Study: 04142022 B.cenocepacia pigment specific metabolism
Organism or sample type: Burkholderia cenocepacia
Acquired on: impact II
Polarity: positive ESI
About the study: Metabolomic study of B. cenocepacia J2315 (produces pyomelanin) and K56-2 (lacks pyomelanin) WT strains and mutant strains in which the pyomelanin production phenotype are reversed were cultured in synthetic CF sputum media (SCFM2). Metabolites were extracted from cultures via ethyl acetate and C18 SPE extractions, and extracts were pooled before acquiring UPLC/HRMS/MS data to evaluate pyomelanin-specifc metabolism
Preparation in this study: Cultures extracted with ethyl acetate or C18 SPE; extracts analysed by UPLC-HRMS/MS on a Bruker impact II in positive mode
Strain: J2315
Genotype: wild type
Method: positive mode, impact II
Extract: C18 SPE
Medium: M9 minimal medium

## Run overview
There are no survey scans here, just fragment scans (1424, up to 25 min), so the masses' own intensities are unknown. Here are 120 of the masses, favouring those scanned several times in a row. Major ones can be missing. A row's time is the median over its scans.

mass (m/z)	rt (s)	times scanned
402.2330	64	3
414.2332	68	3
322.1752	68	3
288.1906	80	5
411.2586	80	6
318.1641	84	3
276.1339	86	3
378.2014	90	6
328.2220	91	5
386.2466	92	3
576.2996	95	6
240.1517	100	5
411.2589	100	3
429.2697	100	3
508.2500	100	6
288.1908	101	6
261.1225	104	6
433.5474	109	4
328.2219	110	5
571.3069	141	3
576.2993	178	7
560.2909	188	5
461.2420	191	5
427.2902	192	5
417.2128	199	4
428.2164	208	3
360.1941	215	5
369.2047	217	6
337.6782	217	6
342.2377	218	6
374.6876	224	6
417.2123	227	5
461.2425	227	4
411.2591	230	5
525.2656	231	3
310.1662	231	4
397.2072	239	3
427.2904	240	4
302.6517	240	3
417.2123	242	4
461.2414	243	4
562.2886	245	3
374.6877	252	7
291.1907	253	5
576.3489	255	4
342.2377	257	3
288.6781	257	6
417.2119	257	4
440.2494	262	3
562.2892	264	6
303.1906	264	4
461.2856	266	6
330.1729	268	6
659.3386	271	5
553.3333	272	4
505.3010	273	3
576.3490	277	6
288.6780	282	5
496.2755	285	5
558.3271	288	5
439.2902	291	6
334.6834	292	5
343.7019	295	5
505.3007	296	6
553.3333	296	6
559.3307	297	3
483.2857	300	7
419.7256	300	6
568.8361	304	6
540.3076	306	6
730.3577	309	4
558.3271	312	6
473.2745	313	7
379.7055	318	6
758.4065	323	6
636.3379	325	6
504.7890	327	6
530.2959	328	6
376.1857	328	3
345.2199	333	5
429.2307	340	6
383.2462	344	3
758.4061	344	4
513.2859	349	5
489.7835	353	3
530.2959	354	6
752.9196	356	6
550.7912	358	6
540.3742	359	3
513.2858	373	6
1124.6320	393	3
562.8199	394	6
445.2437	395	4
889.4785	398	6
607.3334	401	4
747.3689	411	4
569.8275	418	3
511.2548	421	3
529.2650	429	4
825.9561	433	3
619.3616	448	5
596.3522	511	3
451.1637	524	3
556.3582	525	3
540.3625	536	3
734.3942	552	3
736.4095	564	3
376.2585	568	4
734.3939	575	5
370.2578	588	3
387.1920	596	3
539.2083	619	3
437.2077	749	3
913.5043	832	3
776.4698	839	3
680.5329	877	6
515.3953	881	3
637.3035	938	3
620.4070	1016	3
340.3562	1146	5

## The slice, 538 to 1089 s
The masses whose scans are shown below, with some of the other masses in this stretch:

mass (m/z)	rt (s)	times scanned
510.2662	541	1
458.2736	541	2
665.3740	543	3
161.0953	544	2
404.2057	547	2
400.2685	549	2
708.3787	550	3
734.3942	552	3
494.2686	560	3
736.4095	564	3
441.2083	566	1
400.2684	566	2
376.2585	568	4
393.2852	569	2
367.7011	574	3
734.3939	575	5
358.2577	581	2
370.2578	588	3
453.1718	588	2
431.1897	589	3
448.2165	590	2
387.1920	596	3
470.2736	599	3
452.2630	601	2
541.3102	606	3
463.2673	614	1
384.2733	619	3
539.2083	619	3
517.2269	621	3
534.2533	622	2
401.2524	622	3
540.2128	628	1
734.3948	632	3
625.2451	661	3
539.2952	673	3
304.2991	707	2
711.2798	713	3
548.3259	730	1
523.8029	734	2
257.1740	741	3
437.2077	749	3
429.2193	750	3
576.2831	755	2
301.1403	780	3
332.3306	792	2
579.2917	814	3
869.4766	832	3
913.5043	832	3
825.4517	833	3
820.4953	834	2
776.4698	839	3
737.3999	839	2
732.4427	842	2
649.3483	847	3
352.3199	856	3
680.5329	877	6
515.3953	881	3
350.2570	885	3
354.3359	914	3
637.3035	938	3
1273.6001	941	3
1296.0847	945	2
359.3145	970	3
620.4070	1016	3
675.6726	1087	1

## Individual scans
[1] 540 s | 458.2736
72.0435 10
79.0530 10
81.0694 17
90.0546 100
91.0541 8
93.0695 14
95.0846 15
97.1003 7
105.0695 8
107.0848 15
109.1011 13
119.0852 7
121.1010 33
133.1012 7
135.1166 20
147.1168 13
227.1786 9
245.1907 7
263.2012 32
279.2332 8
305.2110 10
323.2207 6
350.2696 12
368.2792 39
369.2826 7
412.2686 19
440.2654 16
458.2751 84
C23H40NO8+; most likely C23H39NO8 as [M+H]+. No structure assigned.
Assigned peaks:
  72.0435 C3H6NO+
  79.0530 C6H7+
  81.0694 C6H9+
  90.0546 C3H8NO2+
  91.0541 C7H7+
  93.0695 C7H9+
  95.0846 C7H11+
  97.1003 C7H13+
  105.0695 C8H9+
  107.0848 C8H11+
  109.1011 C8H13+
  119.0852 C9H11+
  121.1010 C9H13+
  133.1012 C10H13+
  135.1166 C10H15+
  147.1168 C11H15+
  227.1786 C17H23+
  305.2110 C19H29O3+
  323.2207 C19H31O4+
  368.2792 C21H38NO4+ (loss of C2H2O4)
  412.2686 C22H38NO6+ (loss of CH2O2)
  458.2751 C23H40NO8+ (precursor)

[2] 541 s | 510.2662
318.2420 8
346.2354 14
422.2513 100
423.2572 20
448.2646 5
Formula candidates: C24H41NNaO9+, score 0.48. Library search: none.

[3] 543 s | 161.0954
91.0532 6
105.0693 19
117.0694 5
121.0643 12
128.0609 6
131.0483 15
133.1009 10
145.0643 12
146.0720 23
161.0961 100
Ion formula C11H13O+; adduct and structure open.
Assigned peaks:
  91.0532 C7H7+ (loss of C4H6O)
  105.0693 C8H9+ (loss of C3H4O)
  117.0694 C9H9+ (loss of C2H4O)
  121.0643 C8H9O+ (loss of C3H4)
  128.0609 C10H8+•
  131.0483 C9H7O+ (loss of C2H6)
  133.1009 C10H13+ (loss of CO)
  145.0643 C10H9O+ (loss of CH4)
  146.0720 C10H10O+•
  161.0961 C11H13O+ (precursor)
Possible structures (probability):
  2,8-dimethyl-3,4-dihydro-2H-chromen-4-ol, Cc1cccc2c1OC(C)CC2O as [M+H-H2O]+, p=0.04
  2,6-dimethyl-2H-chromene, Cc1ccc2c(c1)C=CC(C)O2 as [M+H]+, p=0.03
  2,7-dimethyl-2H-chromene, Cc1ccc2c(c1)OC(C)C=C2 as [M+H]+, p=0.03
  Cc1ccc2c(c1)C(O)C(C)CO2 as [M+H-H2O]+ (in silico), p=0.03
  not listed, p=0.87

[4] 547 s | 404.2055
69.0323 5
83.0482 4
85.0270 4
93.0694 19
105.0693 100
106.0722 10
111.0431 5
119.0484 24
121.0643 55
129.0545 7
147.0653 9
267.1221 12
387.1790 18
Ion formula C22H30NO6+; adduct and structure open.
Assigned peaks:
  69.0323 C4H5O+
  93.0694 C7H9+
  105.0693 C8H9+
  111.0431 C6H7O2+
  119.0484 C8H7O+
  121.0643 C8H9O+
  129.0545 C6H9O3+
  147.0653 C6H11O4+
  267.1221 C14H19O5+
  387.1790 C22H27O6+ (loss of NH3)

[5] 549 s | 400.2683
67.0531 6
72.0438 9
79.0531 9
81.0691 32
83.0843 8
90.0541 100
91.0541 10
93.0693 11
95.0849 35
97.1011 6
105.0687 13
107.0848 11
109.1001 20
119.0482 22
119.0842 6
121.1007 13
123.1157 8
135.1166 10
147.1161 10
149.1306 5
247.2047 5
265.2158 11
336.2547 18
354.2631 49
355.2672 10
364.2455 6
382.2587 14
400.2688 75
C21H38NO6+; most likely C21H37NO6 as [M+H]+. No structure assigned.
Assigned peaks:
  67.0531 C5H7+
  72.0438 C3H6NO+
  79.0531 C6H7+
  81.0691 C6H9+
  83.0843 C6H11+
  90.0541 C3H8NO2+
  91.0541 C7H7+
  93.0693 C7H9+
  95.0849 C7H11+
  97.1011 C7H13+
  105.0687 C8H9+
  107.0848 C8H11+
  109.1001 C8H13+
  119.0482 C8H7O+
  119.0842 C9H11+
  121.1007 C9H13+
  123.1157 C9H15+
  135.1166 C10H15+
  147.1161 C11H15+
  247.2047 C17H27O+
  265.2158 C17H29O2+
  354.2631 C20H36NO4+ (loss of CH2O2)
  364.2455 C21H34NO4+ (loss of 2 H2O)
  400.2688 C21H38NO6+ (precursor)

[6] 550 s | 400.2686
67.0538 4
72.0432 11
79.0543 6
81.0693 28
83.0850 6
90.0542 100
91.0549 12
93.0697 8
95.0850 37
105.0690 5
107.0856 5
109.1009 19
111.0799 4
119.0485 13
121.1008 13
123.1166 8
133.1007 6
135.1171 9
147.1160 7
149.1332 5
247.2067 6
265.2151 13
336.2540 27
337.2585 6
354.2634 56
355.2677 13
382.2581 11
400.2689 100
C21H38NO6+; most likely C21H37NO6 as [M+H]+. No structure assigned.
Assigned peaks:
  67.0538 C5H7+
  72.0432 C3H6NO+
  79.0543 C6H7+
  81.0693 C6H9+
  83.0850 C6H11+
  90.0542 C3H8NO2+
  93.0697 C7H9+
  95.0850 C7H11+
  105.0690 C8H9+
  107.0856 C8H11+
  109.1009 C8H13+
  111.0799 C7H11O+
  119.0485 C8H7O+
  121.1008 C9H13+
  123.1166 C9H15+
  133.1007 C10H13+
  135.1171 C10H15+
  147.1160 C11H15+
  265.2151 C17H29O2+
  354.2634 C20H36NO4+ (loss of CH2O2)
  382.2581 C21H36NO5+ (loss of H2O)
  400.2689 C21H38NO6+ (precursor)

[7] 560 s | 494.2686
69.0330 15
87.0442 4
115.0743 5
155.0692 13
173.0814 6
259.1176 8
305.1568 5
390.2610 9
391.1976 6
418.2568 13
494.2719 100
Ion formula probably C24H41NNaO8+. A better scan would help confirm this.
Assigned peaks:
  69.0330 C4H5O+
  87.0442 C4H7O2+
  115.0743 C6H11O2+
  155.0692 C8H11O3+
  259.1176 C13H18NNaO3+•
  305.1568 C12H26NaO7+
  418.2568 C24H36NO5+
  494.2719 C24H41NNaO8+ (precursor)

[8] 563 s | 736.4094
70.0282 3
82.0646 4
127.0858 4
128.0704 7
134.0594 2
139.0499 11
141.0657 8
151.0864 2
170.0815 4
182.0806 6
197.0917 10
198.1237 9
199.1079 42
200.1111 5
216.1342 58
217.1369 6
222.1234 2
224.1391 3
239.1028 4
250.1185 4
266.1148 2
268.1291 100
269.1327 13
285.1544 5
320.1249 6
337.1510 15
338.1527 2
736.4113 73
Low-mass fragments fit 141.0657 C6H9N2O2+, 139.0499 C6H7N2O2+, 128.0704 C6H10NO2+. No confident formula. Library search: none.

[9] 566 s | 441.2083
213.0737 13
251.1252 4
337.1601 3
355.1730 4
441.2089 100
C20H34NaO9+; most likely C20H34O9 as [M+Na]+. No structure assigned.

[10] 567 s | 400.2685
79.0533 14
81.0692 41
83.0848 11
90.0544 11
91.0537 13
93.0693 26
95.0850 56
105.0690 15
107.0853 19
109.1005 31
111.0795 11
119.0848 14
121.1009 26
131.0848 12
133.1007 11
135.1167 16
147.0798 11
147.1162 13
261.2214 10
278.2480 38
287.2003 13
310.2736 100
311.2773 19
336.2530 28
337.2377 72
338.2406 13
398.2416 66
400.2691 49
Ion formula probably C21H38NO6+. A better scan would help confirm this.
Assigned peaks:
  79.0533 C6H7+
  81.0692 C6H9+
  83.0848 C6H11+
  90.0544 C3H8NO2+
  91.0537 C7H7+
  93.0693 C7H9+
  95.0850 C7H11+
  105.0690 C8H9+
  107.0853 C8H11+
  109.1005 C8H13+
  111.0795 C7H11O+
  119.0848 C9H11+
  121.1009 C9H13+
  131.0848 C10H11+
  133.1007 C10H13+
  135.1167 C10H15+
  147.0798 C10H11O+
  147.1162 C11H15+
  287.2003 C19H27O2+
  310.2736 C19H36NO2+ (loss of C2H2O4)
  336.2530 C20H34NO3+ (loss of CH2O2 + H2O)
  400.2691 C21H38NO6+ (precursor)

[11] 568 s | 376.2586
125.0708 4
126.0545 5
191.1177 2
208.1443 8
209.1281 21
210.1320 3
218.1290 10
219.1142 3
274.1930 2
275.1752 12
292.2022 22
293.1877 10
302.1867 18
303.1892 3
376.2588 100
Likely CC(C)(C)C(=O)Nc1cc(NC(=O)C(C)(C)C)cc(NC(=O)C(C)(C)C)c1 (C21H33N3O3, [M+H]+). Likely class: Benzene and substituted derivatives.
Assigned peaks:
  125.0708 C6H9N2O+
  126.0545 C6H8NO2+
  191.1177 C11H15N2O+
  208.1443 C11H18N3O+
  209.1281 C11H17N2O2+
  218.1290 C14H18O2+•
  275.1752 C16H23N2O2+ (*c1cc(NC(=O)C(C)(C)C)cc(NC(=O)C(C)(C)C)c1)
  292.2022 C18H28O3+•
  302.1867 C19H26O3+•
  376.2588 C21H34N3O3+ (precursor)
Possible structures for C21H33N3O3 [M+H]+ (probability):
  CC(C)(C)C(=O)Nc1cc(NC(=O)C(C)(C)C)cc(NC(=O)C(C)(C)C)c1, p=0.71
  not listed, p=0.29

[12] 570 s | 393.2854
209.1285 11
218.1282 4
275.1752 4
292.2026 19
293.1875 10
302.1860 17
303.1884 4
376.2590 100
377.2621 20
Appears at about the same time as scan 11, and the two masses fit one molecule, C21H33N3O3, as [M+H]+ there and [M+NH4]+ here. [M+NH4]+ of C21H33N3O3; best candidate, uncertain: CC(C)(C)C(=O)Nc1cc(NC(=O)C(C)(C)C)cc(NC(=O)C(C)(C)C)c1. Likely class: Benzene and substituted derivatives.
Assigned peaks:
  209.1285 C11H17N2O2+
  218.1282 C12H16N3O+
  292.2026 C18H28O3+•
  302.1860 C19H26O3+•
  376.2590 C21H34N3O3+ (loss of NH3)
Possible structures for C21H33N3O3 [M+NH4]+ (probability):
  CC(C)(C)C(=O)Nc1cc(NC(=O)C(C)(C)C)cc(NC(=O)C(C)(C)C)c1, p=0.67
  N-[3,5-bis(2-methylbutanoylamino)phenyl]-2-methylbutanamide, CCC(C)C(=O)Nc1cc(NC(=O)C(C)CC)cc(NC(=O)C(C)CC)c1, p=0.05
  not listed, p=0.28

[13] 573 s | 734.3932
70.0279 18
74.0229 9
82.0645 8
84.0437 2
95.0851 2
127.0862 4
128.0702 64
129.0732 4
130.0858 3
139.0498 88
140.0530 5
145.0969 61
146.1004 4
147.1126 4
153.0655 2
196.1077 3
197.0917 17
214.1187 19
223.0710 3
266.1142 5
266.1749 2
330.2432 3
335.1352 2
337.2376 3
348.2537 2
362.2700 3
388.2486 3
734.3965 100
Low-mass fragments fit 145.0969 C6H13N2O2+, 139.0498 C6H7N2O2+, 128.0702 C6H10NO2+, 127.0862 C6H11N2O+, 82.0645 C5H8N+, 74.0229 C2H4NO2+, 70.0279 C3H4NO+. No confident formula. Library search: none.

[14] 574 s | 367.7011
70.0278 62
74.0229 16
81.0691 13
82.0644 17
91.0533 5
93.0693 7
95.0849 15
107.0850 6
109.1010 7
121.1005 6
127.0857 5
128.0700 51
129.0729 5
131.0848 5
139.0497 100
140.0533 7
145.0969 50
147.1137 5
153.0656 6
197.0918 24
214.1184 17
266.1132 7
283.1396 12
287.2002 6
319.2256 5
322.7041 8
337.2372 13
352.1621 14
Low-mass fragments fit 153.0656 C7H9N2O2+, 145.0969 C6H13N2O2+, 139.0497 C6H7N2O2+, 131.0848 C10H11+, 128.0700 C6H10NO2+, 127.0857 C6H11N2O+, 121.1005 C9H13+, 109.1010 C8H13+, 107.0850 C8H11+, 95.0849 C7H11+, 93.0693 C7H9+, 91.0533 C7H7+, 82.0644 C5H8N+, 81.0691 C6H9+, 74.0229 C2H4NO2+. No confident formula. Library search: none.

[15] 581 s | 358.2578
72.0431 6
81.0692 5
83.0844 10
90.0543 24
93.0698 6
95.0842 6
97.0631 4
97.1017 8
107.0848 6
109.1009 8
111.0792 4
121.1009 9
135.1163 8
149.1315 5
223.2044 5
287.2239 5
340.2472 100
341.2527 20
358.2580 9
C19H36NO5+; most likely C19H35NO5 as [M+H]+. No structure assigned.
Assigned peaks:
  81.0692 C6H9+
  83.0844 C6H11+
  90.0543 C3H8NO2+
  93.0698 C7H9+
  95.0842 C7H11+
  97.1017 C7H13+
  107.0848 C8H11+
  109.1009 C8H13+
  111.0792 C7H11O+
  121.1009 C9H13+
  135.1163 C10H15+
  149.1315 C11H17+
  223.2044 C15H27O+
  340.2472 C19H34NO4+ (loss of H2O)
  358.2580 C19H36NO5+ (precursor)
Possible structures for C19H35NO5 [M+H]+ (probability):
  O=C(O)CCCCCCCCCCCCCCC(=O)NCCC(=O)O (in silico), p=0.17
  not listed, p=0.83

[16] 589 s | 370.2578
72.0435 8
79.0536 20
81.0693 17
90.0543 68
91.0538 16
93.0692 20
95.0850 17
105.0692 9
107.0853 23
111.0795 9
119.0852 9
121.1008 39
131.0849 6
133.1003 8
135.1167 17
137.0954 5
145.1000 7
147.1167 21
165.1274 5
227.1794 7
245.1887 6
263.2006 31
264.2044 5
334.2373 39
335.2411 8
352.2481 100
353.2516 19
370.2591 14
Ion formula C20H36NO5+; adduct and structure open.
Assigned peaks:
  72.0435 C3H6NO+
  79.0536 C6H7+
  81.0693 C6H9+
  90.0543 C3H8NO2+
  91.0538 C7H7+
  93.0692 C7H9+
  95.0850 C7H11+
  105.0692 C8H9+
  107.0853 C8H11+
  111.0795 C7H11O+
  119.0852 C9H11+
  121.1008 C9H13+
  131.0849 C10H11+
  133.1003 C10H13+
  135.1167 C10H15+
  137.0954 C9H13O+
  145.1000 C11H13+
  147.1167 C11H15+
  165.1274 C11H17O+
  227.1794 C17H23+
  245.1887 C17H25O+
  334.2373 C20H32NO3+ (loss of 2 H2O)
  352.2481 C20H34NO4+ (loss of H2O)
  370.2591 C20H36NO5+ (precursor)

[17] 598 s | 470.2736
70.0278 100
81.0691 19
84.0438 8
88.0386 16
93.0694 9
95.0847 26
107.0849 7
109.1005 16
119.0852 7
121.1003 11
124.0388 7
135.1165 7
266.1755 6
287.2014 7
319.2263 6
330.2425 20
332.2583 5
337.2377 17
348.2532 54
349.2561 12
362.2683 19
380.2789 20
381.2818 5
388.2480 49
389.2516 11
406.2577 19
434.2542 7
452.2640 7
Ion formula probably C24H40NO8+.
Assigned peaks:
  70.0278 C3H4NO+
  81.0691 C6H9+
  84.0438 C4H6NO+
  88.0386 C3H6NO2+
  93.0694 C7H9+
  95.0847 C7H11+
  107.0849 C8H11+
  109.1005 C8H13+
  119.0852 C9H11+
  121.1003 C9H13+
  124.0388 C6H6NO2+
  135.1165 C10H15+
  319.2263 C20H31O3+
  330.2425 C21H32NO2+
  337.2377 C23H31NO+•
  348.2532 C21H34NO3+
  362.2683 C22H36NO3+
  380.2789 C22H38NO4+ (loss of C2H2O4)
  388.2480 C23H34NO4+
  406.2577 C23H36NO5+ (loss of CH2O2 + H2O)
  452.2640 C24H38NO7+ (loss of H2O)

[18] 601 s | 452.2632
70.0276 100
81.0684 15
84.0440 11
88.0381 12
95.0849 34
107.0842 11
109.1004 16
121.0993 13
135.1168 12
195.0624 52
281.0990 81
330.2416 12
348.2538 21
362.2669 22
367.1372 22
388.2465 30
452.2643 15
Ion formula probably C24H38NO7+. Another ion of the same compound would help confirm this.
Assigned peaks:
  70.0276 C3H4NO+
  84.0440 C4H6NO+
  88.0381 C3H6NO2+
  95.0849 C7H11+
  107.0842 C8H11+
  109.1004 C8H13+
  135.1168 C10H15+
  330.2416 C21H32NO2+
  362.2669 C22H36NO3+ (loss of C2H2O4)
  388.2465 C23H34NO4+ (loss of CH2O2 + H2O)
  452.2643 C24H38NO7+ (precursor)

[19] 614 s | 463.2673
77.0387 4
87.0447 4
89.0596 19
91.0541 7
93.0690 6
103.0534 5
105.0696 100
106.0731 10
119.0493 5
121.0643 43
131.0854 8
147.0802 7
Low-mass fragments fit 131.0854 C10H11+, 121.0643 C8H9O+, 105.0696 C8H9+, 93.0690 C7H9+, 91.0541 C7H7+, 89.0596 C4H9O2+. Possible markers: 89.0596 (polyethylene glycol unit). No confident formula. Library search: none.

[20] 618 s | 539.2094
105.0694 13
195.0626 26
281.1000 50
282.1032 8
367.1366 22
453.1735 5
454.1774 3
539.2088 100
Ion formula C24H36NaO12+; adduct and structure open.
Assigned peaks:
  105.0694 C8H9+
  195.0626 C8H12NaO4+
  281.1000 C14H17O6+
  367.1366 C18H23O8+
  453.1735 C22H29O10+
  539.2088 C24H36NaO12+ (precursor)

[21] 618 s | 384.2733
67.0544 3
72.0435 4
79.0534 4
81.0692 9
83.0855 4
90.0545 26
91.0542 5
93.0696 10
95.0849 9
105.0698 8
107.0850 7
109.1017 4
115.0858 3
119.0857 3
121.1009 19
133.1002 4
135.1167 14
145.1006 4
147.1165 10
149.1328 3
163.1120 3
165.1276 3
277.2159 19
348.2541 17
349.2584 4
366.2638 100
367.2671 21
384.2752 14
C21H38NO5+; most likely C21H37NO5 as [M+H]+. No structure assigned.
Assigned peaks:
  72.0435 C3H6NO+
  79.0534 C6H7+
  81.0692 C6H9+
  83.0855 C6H11+
  90.0545 C3H8NO2+
  91.0542 C7H7+
  93.0696 C7H9+
  95.0849 C7H11+
  105.0698 C8H9+
  107.0850 C8H11+
  109.1017 C8H13+
  121.1009 C9H13+
  135.1167 C10H15+
  147.1165 C11H15+
  277.2159 C18H29O2+
  366.2638 C21H36NO4+ (loss of H2O)
  384.2752 C21H38NO5+ (precursor)

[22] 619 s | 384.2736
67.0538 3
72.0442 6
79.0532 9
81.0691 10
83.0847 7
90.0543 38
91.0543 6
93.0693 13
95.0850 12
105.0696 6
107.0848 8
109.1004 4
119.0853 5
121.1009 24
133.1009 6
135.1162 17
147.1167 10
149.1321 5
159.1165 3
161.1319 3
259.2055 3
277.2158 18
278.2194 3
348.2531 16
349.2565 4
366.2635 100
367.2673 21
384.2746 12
C21H38NO5+; most likely C21H37NO5 as [M+H]+. No structure assigned.
Assigned peaks:
  72.0442 C3H6NO+
  79.0532 C6H7+
  81.0691 C6H9+
  83.0847 C6H11+
  90.0543 C3H8NO2+
  91.0543 C7H7+
  93.0693 C7H9+
  95.0850 C7H11+
  105.0696 C8H9+
  107.0848 C8H11+
  109.1004 C8H13+
  119.0853 C9H11+
  121.1009 C9H13+
  133.1009 C10H13+
  135.1162 C10H15+
  147.1167 C11H15+
  149.1321 C11H17+
  277.2158 C18H29O2+
  348.2531 C21H34NO3+ (loss of 2 H2O)
  366.2635 C21H36NO4+ (loss of H2O)
  384.2746 C21H38NO5+ (precursor)

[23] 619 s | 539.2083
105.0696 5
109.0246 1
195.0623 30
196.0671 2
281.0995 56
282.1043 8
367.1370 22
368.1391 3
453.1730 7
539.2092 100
Ion formula C24H36NaO12+; adduct and structure open.
Assigned peaks:
  105.0696 C8H9+
  195.0623 C8H12NaO4+
  281.0995 C12H18NaO6+
  367.1370 C18H23O8+
  539.2092 C24H36NaO12+ (precursor)

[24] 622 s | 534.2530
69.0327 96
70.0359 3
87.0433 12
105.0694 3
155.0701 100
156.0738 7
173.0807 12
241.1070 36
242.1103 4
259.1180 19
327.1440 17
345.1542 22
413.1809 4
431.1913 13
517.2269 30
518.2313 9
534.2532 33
[M+NH4]+ of C24H36O12; best candidate, uncertain: CC1CC(=O)OC(C)CC(=O)OC(C)CC(=O)OC(C)CC(=O)OC(C)CC(=O)OC(C)CC(=O)O1.
Assigned peaks:
  69.0327 C4H5O+
  87.0433 C4H7O2+
  155.0701 C8H11O3+
  173.0807 C8H13O4+
  345.1542 C16H25O8+
  431.1913 C23H29NO7+•
  517.2269 C24H37O12+ (loss of NH3)
  534.2532 C24H40NO12+ (precursor)
Possible structures for C24H36O12 [M+NH4]+ (probability):
  CC1CC(=O)OC(C)CC(=O)OC(C)CC(=O)OC(C)CC(=O)OC(C)CC(=O)OC(C)CC(=O)O1, p=0.53
  not listed, p=0.47

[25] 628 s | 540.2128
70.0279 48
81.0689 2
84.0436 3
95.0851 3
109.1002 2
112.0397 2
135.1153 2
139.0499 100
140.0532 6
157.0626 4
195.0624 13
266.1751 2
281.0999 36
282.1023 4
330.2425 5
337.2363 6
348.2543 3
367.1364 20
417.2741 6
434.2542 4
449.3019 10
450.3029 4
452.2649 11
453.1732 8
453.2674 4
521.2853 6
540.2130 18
Low-mass fragments fit 139.0499 C6H7N2O2+, 70.0279 C3H4NO+. No confident formula. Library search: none.

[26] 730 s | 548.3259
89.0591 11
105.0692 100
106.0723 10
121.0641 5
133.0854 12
Low-mass fragments fit 133.0854 C6H13O3+, 121.0641 C8H9O+, 105.0692 C8H9+, 89.0591 C4H9O2+. No confident formula. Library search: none.

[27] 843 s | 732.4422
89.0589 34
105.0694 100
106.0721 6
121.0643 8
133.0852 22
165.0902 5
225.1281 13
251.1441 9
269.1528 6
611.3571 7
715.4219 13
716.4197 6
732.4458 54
Low-mass fragments fit 133.0852 C6H13O3+, 121.0643 C8H9O+, 105.0694 C8H9+, 89.0589 C4H9O2+. Possible markers: 133.0852 (polyethylene glycol unit), 89.0589 (polyethylene glycol unit). No confident formula. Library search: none.

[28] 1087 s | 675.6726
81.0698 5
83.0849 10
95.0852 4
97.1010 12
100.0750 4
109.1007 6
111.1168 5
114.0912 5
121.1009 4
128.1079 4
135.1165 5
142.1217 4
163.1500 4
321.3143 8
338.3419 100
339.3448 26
Ion formula C44H87N2O2+; adduct and structure open.

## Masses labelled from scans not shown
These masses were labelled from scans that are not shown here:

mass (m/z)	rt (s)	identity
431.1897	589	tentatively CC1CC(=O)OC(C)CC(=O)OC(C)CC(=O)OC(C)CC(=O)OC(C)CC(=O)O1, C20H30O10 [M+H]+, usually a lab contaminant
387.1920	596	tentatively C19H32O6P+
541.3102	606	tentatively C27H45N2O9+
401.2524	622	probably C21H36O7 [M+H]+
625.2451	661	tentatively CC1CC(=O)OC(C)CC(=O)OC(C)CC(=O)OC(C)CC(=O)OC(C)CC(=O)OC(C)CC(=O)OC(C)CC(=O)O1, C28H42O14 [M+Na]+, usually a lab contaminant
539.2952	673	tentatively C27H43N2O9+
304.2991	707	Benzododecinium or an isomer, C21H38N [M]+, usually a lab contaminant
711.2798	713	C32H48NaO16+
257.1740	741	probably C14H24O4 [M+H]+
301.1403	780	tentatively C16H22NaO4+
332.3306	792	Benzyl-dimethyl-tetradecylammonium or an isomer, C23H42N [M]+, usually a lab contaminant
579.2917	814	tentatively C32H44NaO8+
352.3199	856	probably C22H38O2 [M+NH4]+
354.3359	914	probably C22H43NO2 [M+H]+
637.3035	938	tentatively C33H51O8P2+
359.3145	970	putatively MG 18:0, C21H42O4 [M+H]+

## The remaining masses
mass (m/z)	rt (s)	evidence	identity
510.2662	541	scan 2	unknown
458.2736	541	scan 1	probably C23H39NO8 [M+H]+
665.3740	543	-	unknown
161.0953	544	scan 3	C11H13O+
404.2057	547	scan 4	C22H30NO6+
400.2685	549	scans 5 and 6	probably C21H37NO6 [M+H]+
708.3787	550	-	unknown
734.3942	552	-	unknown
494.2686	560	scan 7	tentatively C24H41NNaO8+
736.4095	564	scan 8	unknown
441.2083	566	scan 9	probably C20H34O9 [M+Na]+
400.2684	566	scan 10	tentatively C21H38NO6+
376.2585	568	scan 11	likely CC(C)(C)C(=O)Nc1cc(NC(=O)C(C)(C)C)cc(NC(=O)C(C)(C)C)c1, C21H33N3O3 [M+H]+, usually a lab contaminant
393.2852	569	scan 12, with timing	probably [M+NH4]+ of the molecule that gives 376.2585 (C21H33N3O3), usually a lab contaminant
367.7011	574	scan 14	unknown
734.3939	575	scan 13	unknown
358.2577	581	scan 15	probably C19H35NO5 [M+H]+
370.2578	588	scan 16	C20H36NO5+
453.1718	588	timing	probably [M+Na]+ of the molecule that gives 431.1897 (C20H30O10), usually a lab contaminant
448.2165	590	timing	probably [M+NH4]+ of the molecule that gives 431.1897 (C20H30O10), usually a lab contaminant
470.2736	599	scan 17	tentatively C24H40NO8+
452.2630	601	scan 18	tentatively C24H38NO7+
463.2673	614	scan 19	unknown
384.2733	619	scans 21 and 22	probably C21H37NO5 [M+H]+
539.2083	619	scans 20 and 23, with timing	probably [M+Na]+ of the molecule that gives 534.2533 (C24H36O12), usually a lab contaminant
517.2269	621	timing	probably [M+H]+ of the molecule that gives 534.2533 (C24H36O12), usually a lab contaminant
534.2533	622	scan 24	tentatively CC1CC(=O)OC(C)CC(=O)OC(C)CC(=O)OC(C)CC(=O)OC(C)CC(=O)OC(C)CC(=O)O1, C24H36O12 [M+NH4]+, usually a lab contaminant
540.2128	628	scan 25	unknown
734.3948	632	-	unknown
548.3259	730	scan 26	unknown
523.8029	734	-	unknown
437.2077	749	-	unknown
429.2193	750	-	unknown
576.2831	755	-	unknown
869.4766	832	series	likely an ethoxylated polymer, one of a series with steps of C2H4O
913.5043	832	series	likely an ethoxylated polymer, one of a series with steps of C2H4O
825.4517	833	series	likely an ethoxylated polymer, one of a series with steps of C2H4O
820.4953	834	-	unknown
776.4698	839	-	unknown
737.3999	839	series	likely an ethoxylated polymer, one of a series with steps of C2H4O
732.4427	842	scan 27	unknown
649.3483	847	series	likely an ethoxylated polymer, one of a series with steps of C2H4O
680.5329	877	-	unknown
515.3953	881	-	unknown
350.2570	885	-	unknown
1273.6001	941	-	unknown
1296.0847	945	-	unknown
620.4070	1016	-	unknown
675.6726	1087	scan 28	probably C44H87N2O2+

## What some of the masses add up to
- At 568 s, 2 masses probably come from one molecule, likely CC(C)(C)C(=O)Nc1cc(NC(=O)C(C)(C)C)cc(NC(=O)C(C)(C)C)c1 (C21H33N3O3), usually a lab contaminant: 376.2585 [M+H]+ and 393.2852 [M+NH4]+.
- At 589 s, 3 masses probably come from one molecule, tentatively CC1CC(=O)OC(C)CC(=O)OC(C)CC(=O)OC(C)CC(=O)OC(C)CC(=O)O1 (C20H30O10), usually a lab contaminant: 431.1897 [M+H]+, 453.1718 [M+Na]+ and 448.2165 [M+NH4]+.
- At 622 s, 3 masses probably come from one molecule, tentatively CC1CC(=O)OC(C)CC(=O)OC(C)CC(=O)OC(C)CC(=O)OC(C)CC(=O)OC(C)CC(=O)O1 (C24H36O12), usually a lab contaminant: 534.2533 [M+NH4]+, 517.2269 [M+H]+ and 539.2083 [M+Na]+.